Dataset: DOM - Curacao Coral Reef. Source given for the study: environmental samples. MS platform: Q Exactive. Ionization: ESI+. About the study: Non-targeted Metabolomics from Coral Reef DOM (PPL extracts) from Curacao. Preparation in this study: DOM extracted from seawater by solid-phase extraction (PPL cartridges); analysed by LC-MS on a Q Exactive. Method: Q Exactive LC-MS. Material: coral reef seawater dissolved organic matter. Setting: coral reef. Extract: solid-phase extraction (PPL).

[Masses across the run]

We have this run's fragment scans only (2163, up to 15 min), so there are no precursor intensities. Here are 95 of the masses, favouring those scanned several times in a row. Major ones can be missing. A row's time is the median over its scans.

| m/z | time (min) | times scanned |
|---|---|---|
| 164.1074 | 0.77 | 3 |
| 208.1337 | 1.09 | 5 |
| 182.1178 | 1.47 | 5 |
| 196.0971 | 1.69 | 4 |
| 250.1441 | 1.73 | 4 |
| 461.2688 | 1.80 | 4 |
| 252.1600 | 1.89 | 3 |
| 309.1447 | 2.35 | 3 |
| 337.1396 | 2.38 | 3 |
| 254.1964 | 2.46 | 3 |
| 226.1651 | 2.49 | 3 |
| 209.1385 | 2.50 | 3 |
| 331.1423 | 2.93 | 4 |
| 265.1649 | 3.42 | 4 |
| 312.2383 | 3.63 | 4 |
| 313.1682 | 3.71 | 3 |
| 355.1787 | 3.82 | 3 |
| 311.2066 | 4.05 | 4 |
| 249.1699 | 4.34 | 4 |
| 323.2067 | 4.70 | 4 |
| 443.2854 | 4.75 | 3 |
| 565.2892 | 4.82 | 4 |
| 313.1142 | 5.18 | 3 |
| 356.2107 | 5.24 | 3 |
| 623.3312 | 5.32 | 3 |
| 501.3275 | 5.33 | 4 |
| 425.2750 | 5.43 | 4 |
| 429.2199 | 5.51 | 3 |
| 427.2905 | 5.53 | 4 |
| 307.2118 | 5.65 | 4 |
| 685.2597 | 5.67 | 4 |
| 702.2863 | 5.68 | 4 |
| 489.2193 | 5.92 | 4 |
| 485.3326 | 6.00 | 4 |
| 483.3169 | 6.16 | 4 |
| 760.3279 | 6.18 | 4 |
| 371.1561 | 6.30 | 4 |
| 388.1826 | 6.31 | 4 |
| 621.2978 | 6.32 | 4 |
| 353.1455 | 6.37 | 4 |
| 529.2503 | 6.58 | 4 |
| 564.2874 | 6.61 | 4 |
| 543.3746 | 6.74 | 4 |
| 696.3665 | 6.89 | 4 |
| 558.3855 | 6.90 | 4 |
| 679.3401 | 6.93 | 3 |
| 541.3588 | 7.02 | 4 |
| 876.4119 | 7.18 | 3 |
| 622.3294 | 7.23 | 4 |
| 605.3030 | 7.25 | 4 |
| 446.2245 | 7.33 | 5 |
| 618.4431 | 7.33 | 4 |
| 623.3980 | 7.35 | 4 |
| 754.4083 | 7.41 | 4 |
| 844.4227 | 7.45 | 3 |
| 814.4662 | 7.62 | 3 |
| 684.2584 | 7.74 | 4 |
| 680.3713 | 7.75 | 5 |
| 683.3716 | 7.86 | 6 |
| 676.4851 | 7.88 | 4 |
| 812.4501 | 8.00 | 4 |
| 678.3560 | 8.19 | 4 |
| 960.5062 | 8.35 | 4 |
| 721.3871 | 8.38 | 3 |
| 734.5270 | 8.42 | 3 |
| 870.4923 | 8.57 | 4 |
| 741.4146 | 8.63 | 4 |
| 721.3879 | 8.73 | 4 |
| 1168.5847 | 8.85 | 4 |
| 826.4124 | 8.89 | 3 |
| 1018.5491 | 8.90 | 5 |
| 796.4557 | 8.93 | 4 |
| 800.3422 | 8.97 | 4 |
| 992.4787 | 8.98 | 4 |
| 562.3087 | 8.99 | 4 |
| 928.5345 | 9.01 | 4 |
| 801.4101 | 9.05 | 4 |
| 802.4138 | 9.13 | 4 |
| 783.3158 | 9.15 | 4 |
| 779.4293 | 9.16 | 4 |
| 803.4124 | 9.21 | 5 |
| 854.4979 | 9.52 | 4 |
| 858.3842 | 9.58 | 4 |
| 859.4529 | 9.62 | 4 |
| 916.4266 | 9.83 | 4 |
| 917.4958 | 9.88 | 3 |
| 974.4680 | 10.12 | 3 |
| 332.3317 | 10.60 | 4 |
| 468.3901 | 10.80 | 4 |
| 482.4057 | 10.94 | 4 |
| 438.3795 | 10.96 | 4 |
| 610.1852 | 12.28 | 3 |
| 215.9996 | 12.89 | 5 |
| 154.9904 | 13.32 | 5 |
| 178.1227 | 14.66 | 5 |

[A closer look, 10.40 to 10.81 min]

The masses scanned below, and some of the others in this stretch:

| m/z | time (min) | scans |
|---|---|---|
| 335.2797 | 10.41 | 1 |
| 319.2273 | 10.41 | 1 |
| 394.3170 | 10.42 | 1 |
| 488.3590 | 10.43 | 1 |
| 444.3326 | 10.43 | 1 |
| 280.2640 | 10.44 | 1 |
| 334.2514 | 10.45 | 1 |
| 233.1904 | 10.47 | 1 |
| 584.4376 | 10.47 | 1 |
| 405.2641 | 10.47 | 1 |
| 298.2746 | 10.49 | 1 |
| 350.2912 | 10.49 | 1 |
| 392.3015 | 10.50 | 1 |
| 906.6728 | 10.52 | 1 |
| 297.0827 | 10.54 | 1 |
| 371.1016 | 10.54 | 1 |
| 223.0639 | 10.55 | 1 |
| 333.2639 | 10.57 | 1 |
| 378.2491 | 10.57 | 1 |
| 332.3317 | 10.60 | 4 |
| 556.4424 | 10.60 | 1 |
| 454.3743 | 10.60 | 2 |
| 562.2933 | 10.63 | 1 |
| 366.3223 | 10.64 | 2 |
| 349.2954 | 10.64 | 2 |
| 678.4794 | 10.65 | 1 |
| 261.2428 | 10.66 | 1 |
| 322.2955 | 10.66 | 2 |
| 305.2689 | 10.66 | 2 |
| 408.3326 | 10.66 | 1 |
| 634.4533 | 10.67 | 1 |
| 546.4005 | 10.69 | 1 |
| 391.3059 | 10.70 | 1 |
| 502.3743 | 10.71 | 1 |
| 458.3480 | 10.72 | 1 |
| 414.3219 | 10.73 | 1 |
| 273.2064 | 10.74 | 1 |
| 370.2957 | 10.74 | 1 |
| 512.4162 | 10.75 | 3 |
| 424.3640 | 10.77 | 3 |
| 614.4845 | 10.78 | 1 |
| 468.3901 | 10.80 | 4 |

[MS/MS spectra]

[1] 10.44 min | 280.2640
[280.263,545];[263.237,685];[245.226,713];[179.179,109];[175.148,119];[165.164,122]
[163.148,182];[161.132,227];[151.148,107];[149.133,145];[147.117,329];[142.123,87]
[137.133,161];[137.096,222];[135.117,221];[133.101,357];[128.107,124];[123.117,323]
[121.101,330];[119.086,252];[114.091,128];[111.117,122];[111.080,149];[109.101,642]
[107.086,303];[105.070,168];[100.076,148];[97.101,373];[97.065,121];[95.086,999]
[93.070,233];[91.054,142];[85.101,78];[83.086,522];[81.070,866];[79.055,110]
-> Composition C18H34NO+; not identified further. Estimated probability 0.99. Class: Fatty Acyls.
Fragment ions:
  79.055 C6H7+
  81.070 C6H9+ loss of C12H25NO
  83.086 C6H11+ loss of C12H23NO
  85.101 C6H13+ loss of C12H21NO
  91.054 C7H7+
  93.070 C7H9+ loss of C11H25NO
  95.086 C7H11+ loss of C11H23NO
  97.065 C6H9O+ loss of C12H25N
  97.101 C7H13+ loss of C11H21NO
  100.076 C5H10NO+ loss of C13H24
  105.070 C8H9+
  107.086 C8H11+ loss of C10H23NO
  109.101 C8H13+ loss of C10H21NO
  111.080 C7H11O+ loss of C11H23N
  111.117 C8H15+ loss of C10H19NO
  114.091 C6H12NO+ loss of C12H22
  119.086 C9H11+
  121.101 C9H13+ loss of C9H21NO
  123.117 C9H15+ loss of C9H19NO
  128.107 C7H14NO+ loss of C11H20
  133.101 C10H13+
  135.117 C10H15+ loss of C8H19NO
  137.096 C9H13O+ loss of C9H21N
  137.133 C10H17+ loss of C8H17NO
  142.123 C8H16NO+ loss of C10H18
  147.117 C11H15+
  149.133 C11H17+ loss of C7H17NO
  151.148 C11H19+ loss of C7H15NO
  163.148 C12H19+ loss of C6H15NO
  165.164 C12H21+ loss of C6H13NO
  179.179 C13H23+ loss of C5H11NO
  245.226 C18H29+ loss of H2O + NH3
  263.237 C18H31O+ loss of NH3
  280.263 C18H34NO+ precursor

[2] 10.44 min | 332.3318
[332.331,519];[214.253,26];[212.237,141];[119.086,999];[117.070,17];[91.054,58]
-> Composition C23H42N+; not identified further. Estimated probability 1.00. Class: Benzene and substituted derivatives.
Fragment ions:
  91.054 C7H7+
  119.086 C9H11+
  212.237 C14H30N+ loss of C9H12
  332.331 C23H42N+ precursor

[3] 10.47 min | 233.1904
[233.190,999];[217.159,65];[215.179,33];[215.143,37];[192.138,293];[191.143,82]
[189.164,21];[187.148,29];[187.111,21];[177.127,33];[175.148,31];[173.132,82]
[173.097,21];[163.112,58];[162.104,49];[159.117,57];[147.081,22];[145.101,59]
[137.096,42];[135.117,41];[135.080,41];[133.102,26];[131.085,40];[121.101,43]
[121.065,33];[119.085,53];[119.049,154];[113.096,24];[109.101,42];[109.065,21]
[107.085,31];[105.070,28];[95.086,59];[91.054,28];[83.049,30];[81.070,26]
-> Composition C16H25O+; not identified further. Estimated probability 1.00.
Fragment ions:
  81.070 C6H9+ loss of C10H16O
  83.049 C5H7O+ loss of C11H18
  91.054 C7H7+ loss of C9H18O
  95.086 C7H11+ loss of C9H14O
  105.070 C8H9+ loss of C8H16O
  107.085 C8H11+ loss of C8H14O
  109.065 C7H9O+ loss of C9H16
  109.101 C8H13+ loss of C8H12O
  113.096 C7H13O+ loss of C9H12
  119.049 C8H7O+ loss of C8H18
  119.085 C9H11+ loss of C7H14O
  121.065 C8H9O+ loss of C8H16
  121.101 C9H13+ loss of C7H12O
  131.085 C10H11+ loss of C6H14O
  133.102 C10H13+ loss of C6H12O
  135.080 C9H11O+ loss of C7H14
  135.117 C10H15+ loss of C6H10O
  137.096 C9H13O+ loss of C7H12
  145.101 C11H13+ loss of C5H12O
  147.081 C10H11O+ loss of C6H14
  159.117 C12H15+ loss of C4H10O
  162.104 C11H14O+•
  163.112 C11H15O+ loss of C5H10
  173.132 C13H17+ loss of C3H8O
  175.148 C13H19+ loss of C3H6O
  177.127 C12H17O+ loss of C4H8
  187.148 C14H19+ loss of C2H6O
  189.164 C14H21+ loss of C2H4O
  191.143 C13H19O+ loss of C3H6
  215.179 C16H23+ loss of H2O
  217.159 C15H21O+ loss of CH4
  233.190 C16H25O+ precursor

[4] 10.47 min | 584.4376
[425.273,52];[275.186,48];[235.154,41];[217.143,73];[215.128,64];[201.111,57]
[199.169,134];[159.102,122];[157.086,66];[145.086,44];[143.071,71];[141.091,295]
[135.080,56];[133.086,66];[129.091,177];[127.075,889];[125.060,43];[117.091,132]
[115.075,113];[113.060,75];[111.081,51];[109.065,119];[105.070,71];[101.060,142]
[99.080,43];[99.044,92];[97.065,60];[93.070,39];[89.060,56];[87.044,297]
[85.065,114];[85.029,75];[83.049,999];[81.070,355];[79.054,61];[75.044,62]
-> Best ion formula, uncertain: C29H62NO10+. The call may need more than this one scan. Estimated probability 0.78.
Fragment ions:
  75.044 C3H7O2+
  79.054 C6H7+
  81.070 C6H9+
  83.049 C5H7O+
  85.029 C4H5O2+
  85.065 C5H9O+
  87.044 C4H7O2+
  89.060 C4H9O2+
  97.065 C6H9O+
  99.044 C5H7O2+
  99.080 C6H11O+
  101.060 C5H9O2+
  105.070 C8H9+
  109.065 C7H9O+
  111.081 C7H11O+
  113.060 C6H9O2+
  115.075 C6H11O2+
  117.091 C6H13O2+
  125.060 C7H9O2+
  127.075 C7H11O2+
  129.091 C7H13O2+
  133.086 C6H13O3+
  135.080 C9H11O+
  141.091 C8H13O2+
  143.071 C7H11O3+
  145.086 C7H13O3+
  157.086 C8H13O3+
  159.102 C8H15O3+
  199.169 C12H23O2+
  201.111 C10H17O4+
  215.128 C11H19O4+
  217.143 C11H21O4+
  235.154 C11H23O5+
  275.186 C14H27O5+
  425.273 C20H41O9+ loss of C9H21NO

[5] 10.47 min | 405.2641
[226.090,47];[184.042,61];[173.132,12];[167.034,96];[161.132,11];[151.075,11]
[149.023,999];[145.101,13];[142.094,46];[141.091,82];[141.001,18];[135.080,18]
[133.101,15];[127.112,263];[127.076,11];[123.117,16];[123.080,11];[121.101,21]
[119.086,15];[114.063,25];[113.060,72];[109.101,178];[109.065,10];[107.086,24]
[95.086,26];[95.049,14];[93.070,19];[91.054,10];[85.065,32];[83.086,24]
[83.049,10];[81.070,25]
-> Ion C24H37O5+, likely [M+H]+ of C24H36O5; structure open. Estimated probability 0.97. Class: Benzene and substituted derivatives.
Fragment ions:
  109.101 C8H13+
  113.060 C6H9O2+
  127.112 C8H15O+
  141.091 C8H13O2+
  149.023 C8H5O3+
  167.034 C8H7O4+
Possible structures for C24H36O5 [M+H]+ (probability):
  2-O-octanoyl 1-O-octyl benzene-1,2-dicarboxylate, CCCCCCCCOC(=O)c1ccccc1C(=O)OC(=O)CCCCCCC 0.07
  CCCCC(CC)COC(=O)c1ccccc1C(=O)OCC(CC)CCC(C)=O (in silico) 0.05
  CCCCCCCCOC(=O)c1ccccc1C(=O)OCCCCCCCC=O (in silico) 0.03
  other 0.85

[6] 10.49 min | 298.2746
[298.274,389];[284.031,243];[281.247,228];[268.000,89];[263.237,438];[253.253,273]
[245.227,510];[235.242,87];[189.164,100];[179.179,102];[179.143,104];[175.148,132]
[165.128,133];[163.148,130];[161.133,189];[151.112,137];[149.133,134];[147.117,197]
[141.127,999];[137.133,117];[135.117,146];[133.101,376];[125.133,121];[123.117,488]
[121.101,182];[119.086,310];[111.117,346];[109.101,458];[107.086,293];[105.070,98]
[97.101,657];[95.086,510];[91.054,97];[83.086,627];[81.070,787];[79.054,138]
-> Composition C18H36NO2+; not identified further. Estimated probability 1.00. Class: Fatty Acyls.
Fragment ions:
  79.054 C6H7+
  81.070 C6H9+
  83.086 C6H11+
  91.054 C7H7+
  95.086 C7H11+
  97.101 C7H13+
  105.070 C8H9+
  107.086 C8H11+
  109.101 C8H13+ loss of C10H23NO2
  111.117 C8H15+ loss of C10H21NO2
  119.086 C9H11+
  121.101 C9H13+
  123.117 C9H15+ loss of C9H21NO2
  125.133 C9H17+ loss of C9H19NO2
  133.101 C10H13+
  135.117 C10H15+
  137.133 C10H17+ loss of C8H19NO2
  141.127 C9H17O+ loss of C9H19NO
  147.117 C11H15+
  149.133 C11H17+
  151.112 C10H15O+
  161.133 C12H17+
  163.148 C12H19+
  179.179 C13H23+ loss of C5H13NO2
  235.242 C17H31+ loss of CH5NO2
  245.227 C18H29+ loss of 2 H2O + NH3
  253.253 C17H33O+ loss of CH3NO
  263.237 C18H31O+ loss of H2O + NH3
  281.247 C18H33O2+ loss of NH3
  298.274 C18H36NO2+ precursor

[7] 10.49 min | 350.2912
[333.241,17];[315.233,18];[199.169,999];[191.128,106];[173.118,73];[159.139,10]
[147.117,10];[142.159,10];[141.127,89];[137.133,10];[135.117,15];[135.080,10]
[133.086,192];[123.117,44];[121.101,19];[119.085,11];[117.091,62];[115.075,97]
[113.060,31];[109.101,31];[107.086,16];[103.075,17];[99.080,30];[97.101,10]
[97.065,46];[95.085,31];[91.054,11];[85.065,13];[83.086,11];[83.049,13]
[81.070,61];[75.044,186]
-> Candidate ion formulas, none certain: C18H40NO5+ 0.27. Low-mass fragments fit 141.127 C9H17O+, 133.086 C6H13O3+, 117.091 C6H13O2+, 115.075 C6H11O2+, 81.070 C6H9+, 75.044 C3H7O2+.

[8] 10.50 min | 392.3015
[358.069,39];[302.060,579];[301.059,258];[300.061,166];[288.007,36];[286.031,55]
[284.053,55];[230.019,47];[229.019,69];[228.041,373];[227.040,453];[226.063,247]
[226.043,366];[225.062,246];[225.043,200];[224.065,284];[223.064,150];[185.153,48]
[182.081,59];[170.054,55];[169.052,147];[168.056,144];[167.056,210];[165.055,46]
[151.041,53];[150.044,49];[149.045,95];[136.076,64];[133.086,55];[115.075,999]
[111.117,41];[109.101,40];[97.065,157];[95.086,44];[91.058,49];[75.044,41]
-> Low-mass fragments fit 168.056 C10H6N3+, 136.076 C8H10NO+, 133.086 C6H13O3+, 115.075 C6H11O2+, 97.065 C6H9O+.

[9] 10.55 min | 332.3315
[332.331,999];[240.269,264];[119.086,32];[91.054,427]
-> [M]+ of C23H42N: Benzyl-dimethyl-tetradecylammonium, CCCCCCCCCCCCCC[N+](C)(C)Cc1ccccc1, or an isomer much like it. Estimated probability 0.98. Class: Benzene and substituted derivatives.
Fragment ions:
  91.054 C7H7+
  119.086 C9H11+
  240.269 C16H34N+ loss of C7H8
  332.331 C23H42N+ precursor
Possible structures for C23H42N [M]+ (probability):
  Benzyl-dimethyl-tetradecylammonium, CCCCCCCCCCCCCC[N+](C)(C)Cc1ccccc1 0.49
  other 0.51

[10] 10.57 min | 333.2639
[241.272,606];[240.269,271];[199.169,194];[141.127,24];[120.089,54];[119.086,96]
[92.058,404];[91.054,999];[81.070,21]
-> Best ion formula, uncertain: C18H37O5+. This ion alone may not settle the call.

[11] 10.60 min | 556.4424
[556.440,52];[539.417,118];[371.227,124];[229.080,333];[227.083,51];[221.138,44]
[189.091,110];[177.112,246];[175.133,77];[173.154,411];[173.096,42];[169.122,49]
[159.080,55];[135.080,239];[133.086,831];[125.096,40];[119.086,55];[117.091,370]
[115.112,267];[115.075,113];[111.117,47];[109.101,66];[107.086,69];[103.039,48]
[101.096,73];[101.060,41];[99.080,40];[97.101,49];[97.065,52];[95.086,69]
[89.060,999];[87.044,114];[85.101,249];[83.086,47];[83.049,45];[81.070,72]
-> Composition C28H62NO9+; not identified further. Estimated probability 1.00. Class: Organooxygen compounds.
Fragment ions:
  81.070 C6H9+
  83.049 C5H7O+
  83.086 C6H11+
  85.101 C6H13+
  87.044 C4H7O2+
  89.060 C4H9O2+
  95.086 C7H11+
  97.065 C6H9O+
  97.101 C7H13+
  99.080 C6H11O+
  101.060 C5H9O2+
  101.096 C6H13O+
  103.039 C4H7O3+
  107.086 C8H11+
  109.101 C8H13+
  111.117 C8H15+
  115.075 C6H11O2+
  115.112 C7H15O+
  117.091 C6H13O2+
  119.086 C9H11+
  125.096 C8H13O+
  133.086 C6H13O3+
  135.080 C9H11O+
  159.080 C11H11O+
  169.122 C10H17O2+
  173.096 C12H13O+
  173.154 C10H21O2+
  175.133 C9H19O3+
  177.112 C8H17O4+
  189.091 C12H13O2+
  221.138 C10H21O5+
  371.227 C16H35O9+ loss of C12H27N
  539.417 C28H59O9+ loss of NH3
  556.440 C28H62NO9+ precursor

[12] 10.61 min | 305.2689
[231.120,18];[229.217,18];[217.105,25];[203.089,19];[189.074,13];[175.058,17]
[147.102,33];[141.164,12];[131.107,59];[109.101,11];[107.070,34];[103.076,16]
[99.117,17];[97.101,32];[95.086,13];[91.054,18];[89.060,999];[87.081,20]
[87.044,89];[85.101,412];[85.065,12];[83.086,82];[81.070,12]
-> Ion C17H37O4+, likely [M+H]+ of C17H36O4; structure open. Estimated probability 0.99. Class: Organooxygen compounds.
Fragment ions:
  83.086 C6H11+
  85.101 C6H13+
  87.044 C4H7O2+
  131.107 C7H15O2+ loss of C10H22O2
Possible structures for C17H36O4 [M+H]+ (probability):
  CCCCCCCCCCOCCOCCOCC(C)O (in silico) 0.17
  CCCCCCCCCCOCCOCCOCCCO (in silico) 0.03
  other 0.80

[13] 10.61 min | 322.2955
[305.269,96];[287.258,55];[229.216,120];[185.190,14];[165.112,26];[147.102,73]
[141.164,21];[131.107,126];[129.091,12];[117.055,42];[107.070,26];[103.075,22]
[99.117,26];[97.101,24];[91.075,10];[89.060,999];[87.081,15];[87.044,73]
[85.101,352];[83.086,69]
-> Comes out with scan 12, and the two masses fit one molecule, C17H36O4, as [M+H]+ there and [M+NH4]+ here. The ion is then C17H40NO4+.
Fragment ions:
  83.086 C6H11+
  85.101 C6H13+
  87.044 C4H7O2+
  117.055 C5H9O3+
  131.107 C7H15O2+
  147.102 C7H15O3+
  229.216 C14H29O2+
  287.258 C17H35O3+ loss of H2O + NH3
  305.269 C17H37O4+ loss of NH3
Possible structures for C17H36O4 [M+NH4]+ (probability):
  CCCCCCCCCCOCCOCCOCC(C)O (in silico) 0.16
  other 0.84

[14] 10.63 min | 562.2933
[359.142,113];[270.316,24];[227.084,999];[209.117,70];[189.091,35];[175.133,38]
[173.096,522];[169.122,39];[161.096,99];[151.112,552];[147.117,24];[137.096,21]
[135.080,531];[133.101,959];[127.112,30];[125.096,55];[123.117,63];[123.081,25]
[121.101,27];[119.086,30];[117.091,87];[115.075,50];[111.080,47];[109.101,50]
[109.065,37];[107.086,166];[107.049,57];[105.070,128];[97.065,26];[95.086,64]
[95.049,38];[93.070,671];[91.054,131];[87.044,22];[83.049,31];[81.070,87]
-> Candidate ion formulas, none certain: C30H45NO7P+ 0.82. If right, neutral C30H44NO7P, [M+H]+. Assuming C30H45NO7P+: peaks explained: 359.142 C20H24O4P+, 227.084 C11H16O3P+, 209.117 C12H17O3+, 173.096 C12H13O+, 161.096 C11H13O+, 151.112 C10H15O+, 135.080 C9H11O+, 133.101 C10H13+, 125.096 C8H13O+, 123.117 C9H15+, 117.091 C6H13O2+, 115.075 C6H11O2+, 111.080 C7H11O+, 109.101 C8H13+, 107.086 C8H11+, 107.049 C7H7O+, 105.070 C8H9+, 95.086 C7H11+, 93.070 C7H9+, 91.054 C7H7+, 81.070 C6H9+.

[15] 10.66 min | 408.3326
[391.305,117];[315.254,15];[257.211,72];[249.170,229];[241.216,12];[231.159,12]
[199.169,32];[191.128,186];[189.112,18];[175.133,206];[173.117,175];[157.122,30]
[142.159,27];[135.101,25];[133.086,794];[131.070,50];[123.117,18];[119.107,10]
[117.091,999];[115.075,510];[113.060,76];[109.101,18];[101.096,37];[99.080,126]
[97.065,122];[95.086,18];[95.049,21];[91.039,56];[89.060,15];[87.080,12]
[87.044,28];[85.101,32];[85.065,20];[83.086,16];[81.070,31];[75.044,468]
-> Ion C21H46NO6+, likely [M+NH4]+ of C21H42O6; structure open. Estimated probability 0.98.
Fragment ions:
  75.044 C3H7O2+
  91.039 C3H7O3+
  97.065 C6H9O+
  99.080 C6H11O+
  113.060 C6H9O2+
  115.075 C6H11O2+
  117.091 C6H13O2+
  131.070 C6H11O3+
  173.117 C9H17O3+
  175.133 C9H19O3+
  191.128 C9H19O4+
  249.170 C12H25O5+ loss of C9H21NO
  391.305 C21H43O6+ loss of NH3

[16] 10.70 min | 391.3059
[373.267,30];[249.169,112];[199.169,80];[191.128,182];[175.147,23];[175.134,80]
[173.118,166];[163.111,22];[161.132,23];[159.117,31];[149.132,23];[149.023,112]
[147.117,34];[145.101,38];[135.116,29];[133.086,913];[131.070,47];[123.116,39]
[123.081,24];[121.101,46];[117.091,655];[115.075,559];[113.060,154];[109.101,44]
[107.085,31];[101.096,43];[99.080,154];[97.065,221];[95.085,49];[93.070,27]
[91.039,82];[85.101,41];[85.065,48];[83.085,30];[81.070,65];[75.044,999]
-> Comes out with scan 15, and the two masses fit one molecule, C21H42O6, as [M+NH4]+ there and [M+H]+ here. So this ion is probably C21H43O6+.
Fragment ions:
  75.044 C3H7O2+
  81.070 C6H9+
  85.065 C5H9O+
  85.101 C6H13+
  91.039 C3H7O3+
  95.085 C7H11+
  97.065 C6H9O+
  99.080 C6H11O+
  101.096 C6H13O+
  109.101 C8H13+
  113.060 C6H9O2+
  115.075 C6H11O2+
  117.091 C6H13O2+
  121.101 C9H13+
  131.070 C6H11O3+
  173.118 C9H17O3+
  175.134 C9H19O3+
  191.128 C9H19O4+
  199.169 C12H23O2+ loss of C9H20O4

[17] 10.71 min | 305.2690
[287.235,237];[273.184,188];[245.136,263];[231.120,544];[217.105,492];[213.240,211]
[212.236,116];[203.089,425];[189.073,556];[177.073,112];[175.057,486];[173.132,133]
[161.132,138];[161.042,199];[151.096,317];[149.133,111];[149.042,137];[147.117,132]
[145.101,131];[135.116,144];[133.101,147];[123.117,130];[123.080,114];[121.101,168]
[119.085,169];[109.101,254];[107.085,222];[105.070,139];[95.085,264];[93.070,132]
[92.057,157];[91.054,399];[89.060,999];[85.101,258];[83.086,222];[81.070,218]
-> Ion C17H37O4+, likely [M+H]+ of C17H36O4; structure open. Estimated probability 0.97. Class: Organooxygen compounds.
Fragment ions:
  81.070 C6H9+
  83.086 C6H11+
  85.101 C6H13+
  91.054 C7H7+
  93.070 C7H9+
  95.085 C7H11+
  105.070 C8H9+
  107.085 C8H11+
  109.101 C8H13+
  119.085 C9H11+
  121.101 C9H13+
  123.080 C8H11O+
  123.117 C9H15+
  133.101 C10H13+
  135.116 C10H15+
  147.117 C11H15+
  149.133 C11H17+
  151.096 C6H15O4+ loss of C11H22
  161.132 C12H17+
Possible structures for C17H36O4 [M+H]+ (probability):
  2-[2-(2-undecoxyethoxy)ethoxy]ethanol, CCCCCCCCCCCOCCOCCOCCO 0.27
  other 0.73

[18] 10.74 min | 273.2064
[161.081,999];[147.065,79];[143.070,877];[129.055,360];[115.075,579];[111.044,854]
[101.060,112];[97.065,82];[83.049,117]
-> Composition C15H29O4+; not identified further. Estimated probability 1.00. Class: Fatty Acyls.
Fragment ions:
  83.049 C5H7O+ loss of C10H22O3
  97.065 C6H9O+ loss of C9H20O3
  101.060 C5H9O2+ loss of C10H20O2
  111.044 C6H7O2+
  115.075 C6H11O2+ loss of C9H18O2
  129.055 C6H9O3+ loss of C9H20O
  143.070 C7H11O3+ loss of C8H18O
  147.065 C6H11O4+ loss of C9H18
  161.081 C7H13O4+ loss of C8H16

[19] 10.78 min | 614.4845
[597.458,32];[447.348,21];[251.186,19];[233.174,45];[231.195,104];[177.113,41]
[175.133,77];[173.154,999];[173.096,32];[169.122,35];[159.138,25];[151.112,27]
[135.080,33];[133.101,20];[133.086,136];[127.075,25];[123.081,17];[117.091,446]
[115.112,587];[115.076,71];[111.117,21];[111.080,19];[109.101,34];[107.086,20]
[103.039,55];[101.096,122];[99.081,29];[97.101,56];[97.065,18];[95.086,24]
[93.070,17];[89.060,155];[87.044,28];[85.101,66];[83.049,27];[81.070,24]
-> Ion C31H68NO10+, likely [M+NH4]+ of C31H64O10; structure open. Estimated probability 0.96. Class: Organooxygen compounds.
Fragment ions:
  85.101 C6H13+
  89.060 C4H9O2+
  97.101 C7H13+
  101.096 C6H13O+
  103.039 C4H7O3+
  115.076 C6H11O2+
  115.112 C7H15O+
  117.091 C6H13O2+
  133.086 C6H13O3+
  173.154 C10H21O2+
  175.133 C9H19O3+
  177.113 C8H17O4+
  231.195 C13H27O3+
  233.174 C12H25O4+
Possible structures for C31H64O10 [M+NH4]+ (probability):
  CCCCOCC(C)OCC(C)OCC(C)OCC(C)OCC(C)OCC(C)OCC(C)OCC(C)OCC(C)O 0.43
  CCCCOC(C)COC(C)COC(C)COC(C)COC(C)COC(C)COC(C)COC(C)COC(C)CO 0.14
  other 0.43

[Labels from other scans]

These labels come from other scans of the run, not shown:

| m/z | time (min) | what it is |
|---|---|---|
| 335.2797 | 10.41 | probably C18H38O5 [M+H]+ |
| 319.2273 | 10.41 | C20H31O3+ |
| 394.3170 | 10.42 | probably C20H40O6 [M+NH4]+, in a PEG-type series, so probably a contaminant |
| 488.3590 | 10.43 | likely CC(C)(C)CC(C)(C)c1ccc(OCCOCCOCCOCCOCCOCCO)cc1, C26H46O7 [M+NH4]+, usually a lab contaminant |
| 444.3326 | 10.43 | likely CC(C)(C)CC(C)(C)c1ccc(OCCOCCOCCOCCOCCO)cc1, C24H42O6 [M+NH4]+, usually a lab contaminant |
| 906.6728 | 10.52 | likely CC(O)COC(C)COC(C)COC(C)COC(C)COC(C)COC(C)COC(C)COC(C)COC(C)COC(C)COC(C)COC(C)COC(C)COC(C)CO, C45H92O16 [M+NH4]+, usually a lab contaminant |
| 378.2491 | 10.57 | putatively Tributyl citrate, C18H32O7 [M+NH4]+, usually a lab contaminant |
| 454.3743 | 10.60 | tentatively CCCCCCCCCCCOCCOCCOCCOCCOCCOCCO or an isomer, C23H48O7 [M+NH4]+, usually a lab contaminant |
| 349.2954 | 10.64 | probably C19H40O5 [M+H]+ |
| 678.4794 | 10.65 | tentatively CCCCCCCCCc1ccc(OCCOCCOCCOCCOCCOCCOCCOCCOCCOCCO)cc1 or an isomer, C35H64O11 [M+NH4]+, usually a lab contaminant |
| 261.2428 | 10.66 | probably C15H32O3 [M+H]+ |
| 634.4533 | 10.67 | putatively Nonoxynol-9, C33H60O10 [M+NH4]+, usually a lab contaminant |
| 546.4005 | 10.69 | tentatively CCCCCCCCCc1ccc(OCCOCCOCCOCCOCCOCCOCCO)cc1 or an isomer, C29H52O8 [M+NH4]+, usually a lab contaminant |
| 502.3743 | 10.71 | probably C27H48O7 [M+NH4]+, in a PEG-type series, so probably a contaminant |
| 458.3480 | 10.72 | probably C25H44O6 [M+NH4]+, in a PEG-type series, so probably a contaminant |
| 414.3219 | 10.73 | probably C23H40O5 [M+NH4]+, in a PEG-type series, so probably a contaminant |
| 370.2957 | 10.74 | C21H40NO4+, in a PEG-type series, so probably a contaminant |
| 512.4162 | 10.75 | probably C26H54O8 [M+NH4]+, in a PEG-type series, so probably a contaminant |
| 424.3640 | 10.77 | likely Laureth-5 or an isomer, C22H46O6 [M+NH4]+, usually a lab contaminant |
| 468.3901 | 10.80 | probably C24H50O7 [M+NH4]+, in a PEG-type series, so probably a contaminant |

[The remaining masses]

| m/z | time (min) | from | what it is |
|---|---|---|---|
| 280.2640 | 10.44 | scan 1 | C18H34NO+ |
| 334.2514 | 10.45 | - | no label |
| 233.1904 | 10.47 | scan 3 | C16H25O+ |
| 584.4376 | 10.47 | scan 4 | tentatively C29H62NO10+ |
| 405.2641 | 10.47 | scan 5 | probably C24H36O5 [M+H]+ |
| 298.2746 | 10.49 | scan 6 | C18H36NO2+ |
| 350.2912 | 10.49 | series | likely a PEG-type polymer or detergent, one of a series 44.026 Da apart in neutral mass |
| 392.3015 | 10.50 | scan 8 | no label |
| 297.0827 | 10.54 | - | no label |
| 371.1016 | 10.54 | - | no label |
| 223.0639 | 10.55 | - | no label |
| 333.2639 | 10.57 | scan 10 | tentatively C18H37O5+ |
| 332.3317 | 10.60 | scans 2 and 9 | Benzyl-dimethyl-tetradecylammonium or an isomer, C23H42N [M]+, usually a lab contaminant |
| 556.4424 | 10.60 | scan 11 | C28H62NO9+, in a PEG-type series, so probably a contaminant |
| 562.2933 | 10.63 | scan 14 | no label |
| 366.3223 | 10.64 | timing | probably [M+NH4]+ of the molecule that gives 349.2954 (C19H40O5) |
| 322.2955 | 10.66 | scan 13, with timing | probably [M+NH4]+ of the molecule that gives 305.2689 (C17H36O4) |
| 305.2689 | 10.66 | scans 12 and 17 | probably C17H36O4 [M+H]+ |
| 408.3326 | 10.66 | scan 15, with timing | probably [M+NH4]+ of the molecule that gives 391.3059 (C21H42O6) |
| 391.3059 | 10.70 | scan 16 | probably C21H42O6 [M+H]+ |
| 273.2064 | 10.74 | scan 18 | C15H29O4+ |
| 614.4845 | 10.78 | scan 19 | probably C31H64O10 [M+NH4]+, in a PEG-type series, so probably a contaminant |

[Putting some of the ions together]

- At 10.64 min, 2 masses probably come from one molecule, C19H40O5: 349.2954 [M+H]+ and 366.3223 [M+NH4]+.
- At 10.66 min, 2 masses probably come from one molecule, C17H36O4: 305.2689 [M+H]+ and 322.2955 [M+NH4]+.
- At 10.70 min, 2 masses probably come from one molecule, C21H42O6: 391.3059 [M+H]+ and 408.3326 [M+NH4]+.